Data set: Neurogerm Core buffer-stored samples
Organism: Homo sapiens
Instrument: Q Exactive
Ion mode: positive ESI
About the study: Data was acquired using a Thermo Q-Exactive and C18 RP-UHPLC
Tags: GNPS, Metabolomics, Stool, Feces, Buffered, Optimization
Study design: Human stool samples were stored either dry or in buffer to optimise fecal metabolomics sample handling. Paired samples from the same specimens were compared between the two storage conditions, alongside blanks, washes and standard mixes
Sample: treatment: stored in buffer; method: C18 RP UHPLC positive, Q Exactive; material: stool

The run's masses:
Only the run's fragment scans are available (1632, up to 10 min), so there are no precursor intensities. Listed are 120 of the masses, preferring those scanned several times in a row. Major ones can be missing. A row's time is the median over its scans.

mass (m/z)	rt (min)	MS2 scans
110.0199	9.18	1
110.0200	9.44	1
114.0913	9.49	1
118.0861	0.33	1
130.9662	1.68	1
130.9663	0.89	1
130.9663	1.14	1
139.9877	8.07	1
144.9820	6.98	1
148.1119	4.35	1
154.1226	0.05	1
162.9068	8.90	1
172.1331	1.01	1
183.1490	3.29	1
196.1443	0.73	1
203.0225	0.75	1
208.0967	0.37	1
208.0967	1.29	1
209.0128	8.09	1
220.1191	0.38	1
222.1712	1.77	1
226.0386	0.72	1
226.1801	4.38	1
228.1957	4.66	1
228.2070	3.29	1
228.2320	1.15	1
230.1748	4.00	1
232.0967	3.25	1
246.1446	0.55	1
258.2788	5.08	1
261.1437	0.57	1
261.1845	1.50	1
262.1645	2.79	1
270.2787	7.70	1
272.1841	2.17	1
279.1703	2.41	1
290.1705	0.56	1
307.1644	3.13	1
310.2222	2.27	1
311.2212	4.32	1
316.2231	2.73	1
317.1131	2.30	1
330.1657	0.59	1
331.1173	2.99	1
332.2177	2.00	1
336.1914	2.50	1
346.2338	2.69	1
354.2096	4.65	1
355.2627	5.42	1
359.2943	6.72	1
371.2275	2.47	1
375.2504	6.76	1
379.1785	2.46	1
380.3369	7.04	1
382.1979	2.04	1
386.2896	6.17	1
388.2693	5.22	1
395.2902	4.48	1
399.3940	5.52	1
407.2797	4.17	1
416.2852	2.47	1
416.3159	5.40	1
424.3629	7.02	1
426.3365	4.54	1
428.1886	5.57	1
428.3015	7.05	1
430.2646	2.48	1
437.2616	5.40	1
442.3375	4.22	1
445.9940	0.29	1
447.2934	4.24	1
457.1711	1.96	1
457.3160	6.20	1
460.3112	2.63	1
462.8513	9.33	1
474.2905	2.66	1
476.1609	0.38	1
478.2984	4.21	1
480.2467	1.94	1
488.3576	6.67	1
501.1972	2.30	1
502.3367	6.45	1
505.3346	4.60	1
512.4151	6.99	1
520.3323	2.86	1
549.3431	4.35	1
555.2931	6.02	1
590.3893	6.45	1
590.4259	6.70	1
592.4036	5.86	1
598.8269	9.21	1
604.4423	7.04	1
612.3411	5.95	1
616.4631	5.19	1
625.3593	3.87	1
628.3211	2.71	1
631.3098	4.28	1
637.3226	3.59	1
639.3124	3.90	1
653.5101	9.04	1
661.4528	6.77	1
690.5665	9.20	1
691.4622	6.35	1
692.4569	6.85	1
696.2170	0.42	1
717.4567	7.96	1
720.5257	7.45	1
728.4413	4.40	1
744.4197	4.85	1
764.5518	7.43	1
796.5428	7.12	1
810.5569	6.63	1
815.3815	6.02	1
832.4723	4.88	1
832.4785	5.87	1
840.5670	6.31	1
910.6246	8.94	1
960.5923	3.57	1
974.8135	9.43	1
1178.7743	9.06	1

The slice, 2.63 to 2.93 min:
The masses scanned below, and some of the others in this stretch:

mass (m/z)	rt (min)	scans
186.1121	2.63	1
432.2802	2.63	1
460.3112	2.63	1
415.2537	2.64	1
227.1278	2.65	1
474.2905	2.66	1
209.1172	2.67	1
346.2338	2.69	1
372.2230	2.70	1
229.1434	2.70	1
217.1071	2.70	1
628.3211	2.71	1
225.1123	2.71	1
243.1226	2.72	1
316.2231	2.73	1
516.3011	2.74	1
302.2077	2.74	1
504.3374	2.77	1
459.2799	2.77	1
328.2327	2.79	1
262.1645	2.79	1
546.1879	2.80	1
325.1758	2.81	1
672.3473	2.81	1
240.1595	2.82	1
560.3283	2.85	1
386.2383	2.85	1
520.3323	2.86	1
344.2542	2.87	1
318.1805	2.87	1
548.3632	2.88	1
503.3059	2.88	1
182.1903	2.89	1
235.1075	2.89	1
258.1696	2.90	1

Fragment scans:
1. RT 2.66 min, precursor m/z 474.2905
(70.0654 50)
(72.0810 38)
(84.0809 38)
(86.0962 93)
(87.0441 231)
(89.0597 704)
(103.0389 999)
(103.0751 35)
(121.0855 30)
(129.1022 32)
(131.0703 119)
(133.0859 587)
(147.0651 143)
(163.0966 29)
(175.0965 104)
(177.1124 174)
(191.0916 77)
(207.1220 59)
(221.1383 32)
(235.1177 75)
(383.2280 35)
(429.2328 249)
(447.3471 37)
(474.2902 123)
Fragments: 429.2328 C18H37O11+, 177.1124 C8H17O4+, 133.0859 C6H13O3+, 103.0389 C4H7O3+, 89.0597 C4H9O2+, 87.0441 C4H7O2+. Likely formula C20H40O11 ([M+NH4]+, ion C20H44NO11+). Estimated probability 0.98.
Structure candidates for C20H40O11 [M+NH4]+, most likely first:
CCOC(=O)COCCOCCOCCOCCOCCOCCOCCOCCO (in silico) 19%
not listed 81%

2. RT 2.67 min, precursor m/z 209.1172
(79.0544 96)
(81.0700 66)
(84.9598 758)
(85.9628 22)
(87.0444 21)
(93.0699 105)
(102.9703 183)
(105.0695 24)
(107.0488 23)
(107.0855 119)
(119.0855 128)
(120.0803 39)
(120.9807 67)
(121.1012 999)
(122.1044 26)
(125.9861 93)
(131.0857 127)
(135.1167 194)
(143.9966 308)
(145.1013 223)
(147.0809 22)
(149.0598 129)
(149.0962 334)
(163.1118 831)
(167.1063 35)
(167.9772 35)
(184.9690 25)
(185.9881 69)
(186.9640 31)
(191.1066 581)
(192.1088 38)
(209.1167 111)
Fragments: 191.1066 C12H15O2+, 163.1118 C11H15O+, 149.0962 C10H13O+, 145.1013 C11H13+, 135.1167 C10H15+, 121.1012 C9H13+. Likely formula C12H16O3 ([M+H]+, ion C12H17O3+). Estimated probability 0.80.

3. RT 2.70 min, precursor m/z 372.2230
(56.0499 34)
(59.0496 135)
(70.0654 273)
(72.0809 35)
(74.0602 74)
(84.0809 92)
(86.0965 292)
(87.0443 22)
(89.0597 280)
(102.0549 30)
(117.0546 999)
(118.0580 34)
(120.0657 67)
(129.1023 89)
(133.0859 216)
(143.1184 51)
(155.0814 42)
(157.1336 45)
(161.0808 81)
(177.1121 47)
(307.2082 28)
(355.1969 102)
Assigned ions: 133.0859 C6H13O3+, 117.0546 C5H9O3+, 89.0597 C4H9O2+, 59.0496 C3H7O+. Ion formula C15H34NO9+; adduct and structure open. Estimated probability 0.99. Likely class: Carboxylic acids and derivatives.

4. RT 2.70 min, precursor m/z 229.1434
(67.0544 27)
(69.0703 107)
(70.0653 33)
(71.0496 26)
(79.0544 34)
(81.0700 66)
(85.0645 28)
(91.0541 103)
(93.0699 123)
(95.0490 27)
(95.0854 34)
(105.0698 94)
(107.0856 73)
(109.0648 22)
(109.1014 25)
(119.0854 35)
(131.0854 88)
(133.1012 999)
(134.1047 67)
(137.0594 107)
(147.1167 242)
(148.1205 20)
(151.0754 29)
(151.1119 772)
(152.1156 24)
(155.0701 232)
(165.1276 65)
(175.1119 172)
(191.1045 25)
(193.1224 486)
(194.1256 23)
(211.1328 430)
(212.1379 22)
Assigned ions: 151.1119 C10H15O+, 133.1012 C10H13+. Likely formula C12H20O4 ([M+H]+, ion C12H21O4+). Estimated probability 0.94.
Structure candidates for C12H20O4 [M+H]+, most likely first:
11-hydroxy-9,10-dihydrojasmonic acid, CC(O)CCCC1C(=O)CCC1CC(=O)O 9%
12-hydroxy-9,10-dihydrojasmonic acid, O=C(O)CC1CCC(=O)C1CCCCCO 6%
CCC(O)CCC1C(=O)CCC1CC(=O)O (in silico) 3%
not listed 82%

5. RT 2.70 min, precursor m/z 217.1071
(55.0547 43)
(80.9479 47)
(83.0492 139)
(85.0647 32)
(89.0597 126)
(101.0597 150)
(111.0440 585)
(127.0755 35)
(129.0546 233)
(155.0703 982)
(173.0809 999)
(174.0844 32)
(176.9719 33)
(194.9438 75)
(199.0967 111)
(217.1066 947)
Assigned ions: 173.0809 C8H13O4+, 155.0703 C8H11O3+, 129.0546 C6H9O3+, 111.0440 C6H7O2+, 101.0597 C5H9O2+, 83.0492 C5H7O+. Ion formula C10H17O5+; adduct and structure open. Estimated probability 0.99.

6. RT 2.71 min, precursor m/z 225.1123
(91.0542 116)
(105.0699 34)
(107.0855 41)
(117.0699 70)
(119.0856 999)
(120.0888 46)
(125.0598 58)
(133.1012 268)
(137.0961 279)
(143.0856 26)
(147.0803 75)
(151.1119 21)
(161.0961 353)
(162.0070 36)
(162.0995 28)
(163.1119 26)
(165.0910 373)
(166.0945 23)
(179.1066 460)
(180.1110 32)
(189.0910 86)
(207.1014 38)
Likely formula C12H16O4 ([M+H]+, ion C12H17O4+). Estimated probability 0.72.

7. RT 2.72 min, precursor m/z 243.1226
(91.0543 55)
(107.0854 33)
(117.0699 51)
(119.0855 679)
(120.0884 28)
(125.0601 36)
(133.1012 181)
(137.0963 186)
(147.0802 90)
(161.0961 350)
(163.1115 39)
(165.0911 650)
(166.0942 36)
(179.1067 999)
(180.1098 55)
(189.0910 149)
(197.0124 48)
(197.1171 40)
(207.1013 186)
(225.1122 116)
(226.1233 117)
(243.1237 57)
Assigned product ions: 207.1013 C12H15O3+, 179.1067 C11H15O2+, 165.0911 C10H13O2+, 161.0961 C11H13O+, 137.0963 C9H13O+, 119.0855 C9H11+. Likely formula C12H18O5 ([M+H]+, ion C12H19O5+). Estimated probability 0.88.

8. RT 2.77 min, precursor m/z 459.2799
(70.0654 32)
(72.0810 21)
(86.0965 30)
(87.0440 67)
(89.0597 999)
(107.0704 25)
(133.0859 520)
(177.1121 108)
Assigned product ions: 177.1121 C8H17O4+, 133.0859 C6H13O3+, 89.0597 C4H9O2+, 87.0440 C4H7O2+. C20H42O11, seen as [M+H]+; assigned to decaethylene glycol, OCCOCCOCCOCCOCCOCCOCCOCCOCCOCCO. Estimated probability 0.91. Likely class: Organooxygen compounds.
Structure candidates for C20H42O11 [M+H]+, most likely first:
decaethylene glycol, OCCOCCOCCOCCOCCOCCOCCOCCOCCOCCO 91%
not listed 9%

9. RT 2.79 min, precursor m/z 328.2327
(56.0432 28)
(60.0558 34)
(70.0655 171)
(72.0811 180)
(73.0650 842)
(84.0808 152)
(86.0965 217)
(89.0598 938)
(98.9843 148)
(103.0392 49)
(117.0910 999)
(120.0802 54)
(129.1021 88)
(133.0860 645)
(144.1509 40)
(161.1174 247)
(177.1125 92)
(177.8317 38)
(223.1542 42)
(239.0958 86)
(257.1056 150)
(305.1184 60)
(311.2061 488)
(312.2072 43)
Peaks explained: 311.2061 C14H31O7+, 161.1174 C8H17O3+, 133.0860 C6H13O3+, 117.0910 C6H13O2+, 89.0598 C4H9O2+, 73.0650 C4H9O+. Ion formula C14H34NO7+; adduct and structure open. Estimated probability 1.00.

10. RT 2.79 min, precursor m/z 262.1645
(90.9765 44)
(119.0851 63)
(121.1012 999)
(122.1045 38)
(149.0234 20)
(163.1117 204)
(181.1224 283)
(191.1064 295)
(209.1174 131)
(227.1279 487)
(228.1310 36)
Fragment formulas: 227.1279 C12H19O4+, 121.1012 C9H13+. Likely formula C12H20O5 ([M+NH4]+, ion C12H24NO5+). Estimated probability 0.98.

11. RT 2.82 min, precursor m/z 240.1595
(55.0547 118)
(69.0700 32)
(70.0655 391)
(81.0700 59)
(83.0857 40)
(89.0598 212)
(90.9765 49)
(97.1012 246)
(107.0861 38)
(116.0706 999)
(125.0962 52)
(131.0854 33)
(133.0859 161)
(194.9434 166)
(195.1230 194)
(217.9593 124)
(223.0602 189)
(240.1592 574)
Assigned ions: 125.0962 C8H13O+, 116.0706 C5H10NO2+, 97.1012 C7H13+, 81.0700 C6H9+, 70.0655 C4H8N+, 55.0547 C4H7+. Ion formula C13H22NO3+; adduct and structure open. Estimated probability 1.00.

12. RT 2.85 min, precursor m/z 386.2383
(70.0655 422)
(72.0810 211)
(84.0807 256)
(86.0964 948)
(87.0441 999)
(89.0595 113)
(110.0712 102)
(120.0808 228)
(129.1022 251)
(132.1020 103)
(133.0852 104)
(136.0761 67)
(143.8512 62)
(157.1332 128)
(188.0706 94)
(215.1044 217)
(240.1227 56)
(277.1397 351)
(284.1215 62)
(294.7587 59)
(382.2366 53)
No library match. Candidate ion formulas, none certain: C16H36NO9+ 0.16. Low-mass fragments fit 129.1022 C6H13N2O+, 87.0441 C4H7O2+, 86.0964 C5H12N+, 84.0807 C5H10N+, 70.0655 C4H8N+.

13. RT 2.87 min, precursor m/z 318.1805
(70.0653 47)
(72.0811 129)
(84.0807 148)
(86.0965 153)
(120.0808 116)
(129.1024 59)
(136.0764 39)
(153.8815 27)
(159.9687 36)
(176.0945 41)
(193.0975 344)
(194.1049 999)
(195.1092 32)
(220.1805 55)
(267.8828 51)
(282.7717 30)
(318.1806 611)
Ion formula probably C17H24N3O3+. Estimated probability 0.82.

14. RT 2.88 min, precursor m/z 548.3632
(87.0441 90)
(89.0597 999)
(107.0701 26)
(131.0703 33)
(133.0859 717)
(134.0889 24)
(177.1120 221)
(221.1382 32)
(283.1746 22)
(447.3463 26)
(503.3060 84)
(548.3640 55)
Fragment formulas: 177.1120 C8H17O4+, 133.0859 C6H13O3+, 89.0597 C4H9O2+, 87.0441 C4H7O2+. Likely formula C24H50O12 ([M+NH4]+, ion C24H54NO12+). Estimated probability 0.95. Likely class: Organooxygen compounds.
Structure candidates for C24H50O12 [M+NH4]+, most likely first:
CCOCCOCCOCCOCCOCCOCCOCCOCCOCCOCCOCCO (in silico) 13%
not listed 87%

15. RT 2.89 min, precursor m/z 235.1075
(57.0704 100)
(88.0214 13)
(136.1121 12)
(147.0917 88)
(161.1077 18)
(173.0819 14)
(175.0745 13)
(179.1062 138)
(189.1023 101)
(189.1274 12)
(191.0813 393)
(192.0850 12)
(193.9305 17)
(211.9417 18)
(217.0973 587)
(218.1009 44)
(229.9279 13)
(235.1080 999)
Fragments: 217.0973 C12H13N2O2+, 191.0813 C10H11N2O2+, 189.1023 C11H13N2O+, 179.1062 C11H15O2+, 147.0917 C9H11N2+, 57.0704 C4H9+. Ion formula C12H15N2O3+; adduct and structure open. Estimated probability 1.00.

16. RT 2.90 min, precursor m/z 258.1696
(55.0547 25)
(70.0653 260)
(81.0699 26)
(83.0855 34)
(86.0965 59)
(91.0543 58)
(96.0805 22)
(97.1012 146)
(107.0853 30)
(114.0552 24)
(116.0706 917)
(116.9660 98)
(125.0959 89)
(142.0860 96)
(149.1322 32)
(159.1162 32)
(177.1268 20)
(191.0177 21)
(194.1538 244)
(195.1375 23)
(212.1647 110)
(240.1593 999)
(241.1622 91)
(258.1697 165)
Fragment formulas: 240.1593 C13H22NO3+, 212.1647 C12H22NO2+, 194.1538 C12H20NO+, 116.0706 C5H10NO2+, 97.1012 C7H13+, 70.0653 C4H8N+. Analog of 3-hydroxyundecanoyl proline (CCCCCCCCC(O)CC(=O)N1CCCC1C(=O)O); mass difference -42.0470, -C3H6. 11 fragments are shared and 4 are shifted. Formula C13H23NO4, [M+H]+. Suggests C3H6 fewer (shorter chain). Treat the relationship as a lead only.

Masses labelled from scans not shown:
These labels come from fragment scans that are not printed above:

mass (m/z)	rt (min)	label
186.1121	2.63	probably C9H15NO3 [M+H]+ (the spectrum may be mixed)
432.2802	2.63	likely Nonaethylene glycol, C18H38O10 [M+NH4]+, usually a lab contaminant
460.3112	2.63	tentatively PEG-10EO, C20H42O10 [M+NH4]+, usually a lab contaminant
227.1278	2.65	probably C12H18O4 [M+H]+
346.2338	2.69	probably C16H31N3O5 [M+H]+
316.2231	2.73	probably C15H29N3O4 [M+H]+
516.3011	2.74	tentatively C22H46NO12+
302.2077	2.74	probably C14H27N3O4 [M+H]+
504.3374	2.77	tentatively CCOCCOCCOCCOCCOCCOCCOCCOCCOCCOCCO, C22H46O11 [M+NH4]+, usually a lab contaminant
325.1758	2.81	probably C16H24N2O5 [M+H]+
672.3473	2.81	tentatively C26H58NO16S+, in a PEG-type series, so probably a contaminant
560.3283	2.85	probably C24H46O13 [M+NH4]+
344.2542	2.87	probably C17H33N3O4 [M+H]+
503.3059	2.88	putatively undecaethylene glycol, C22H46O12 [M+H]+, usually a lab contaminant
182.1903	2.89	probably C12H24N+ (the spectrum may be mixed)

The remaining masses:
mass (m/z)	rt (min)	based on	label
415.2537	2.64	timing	probably [M+H]+ of the molecule that gives 432.2802 (likely Nonaethylene glycol), usually a lab contaminant
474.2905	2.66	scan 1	probably C20H40O11 [M+NH4]+
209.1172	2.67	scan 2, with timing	probably [M+H-H2O]+ of the molecule that gives 227.1278 (C12H18O4)
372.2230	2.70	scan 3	C15H34NO9+
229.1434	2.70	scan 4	probably C12H20O4 [M+H]+
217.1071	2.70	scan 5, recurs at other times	C10H17O5+ (perhaps background, or a peak's tail)
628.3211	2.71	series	probably a PEG-type polymer or detergent, one of a series 44.026 Da apart in neutral mass
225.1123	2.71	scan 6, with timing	probably [M+H-H2O]+ of the molecule that gives 243.1226 (C12H18O5)
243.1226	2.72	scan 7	probably C12H18O5 [M+H]+
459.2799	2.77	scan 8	decaethylene glycol, C20H42O11 [M+H]+, usually a lab contaminant
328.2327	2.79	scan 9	C14H34NO7+
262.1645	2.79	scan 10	probably C12H20O5 [M+NH4]+
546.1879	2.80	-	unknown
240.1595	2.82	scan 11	C13H22NO3+
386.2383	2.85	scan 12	unknown
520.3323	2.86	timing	probably [M+NH4]+ of the molecule that gives 503.3059 (putatively undecaethylene glycol), usually a lab contaminant
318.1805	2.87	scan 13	tentatively C17H24N3O3+
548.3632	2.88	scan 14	probably C24H50O12 [M+NH4]+, in a PEG-type series, so probably a contaminant
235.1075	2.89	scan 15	C12H15N2O3+
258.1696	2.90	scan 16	probably C13H23NO4 [M+H]+

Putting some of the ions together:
- At 2.63 min, 2 masses probably come from one molecule, likely Nonaethylene glycol (C18H38O10), usually a lab contaminant: 432.2802 [M+NH4]+ and 415.2537 [M+H]+.
- At 2.65 min, 2 masses probably come from one molecule, C12H18O4: 227.1278 [M+H]+ and 209.1172 [M+H-H2O]+.
- At 2.72 min, 2 masses probably come from one molecule, C12H18O5: 243.1226 [M+H]+ and 225.1123 [M+H-H2O]+.
- At 2.88 min, 2 masses probably come from one molecule, putatively undecaethylene glycol (C22H46O12), usually a lab contaminant: 503.3059 [M+H]+ and 520.3323 [M+NH4]+.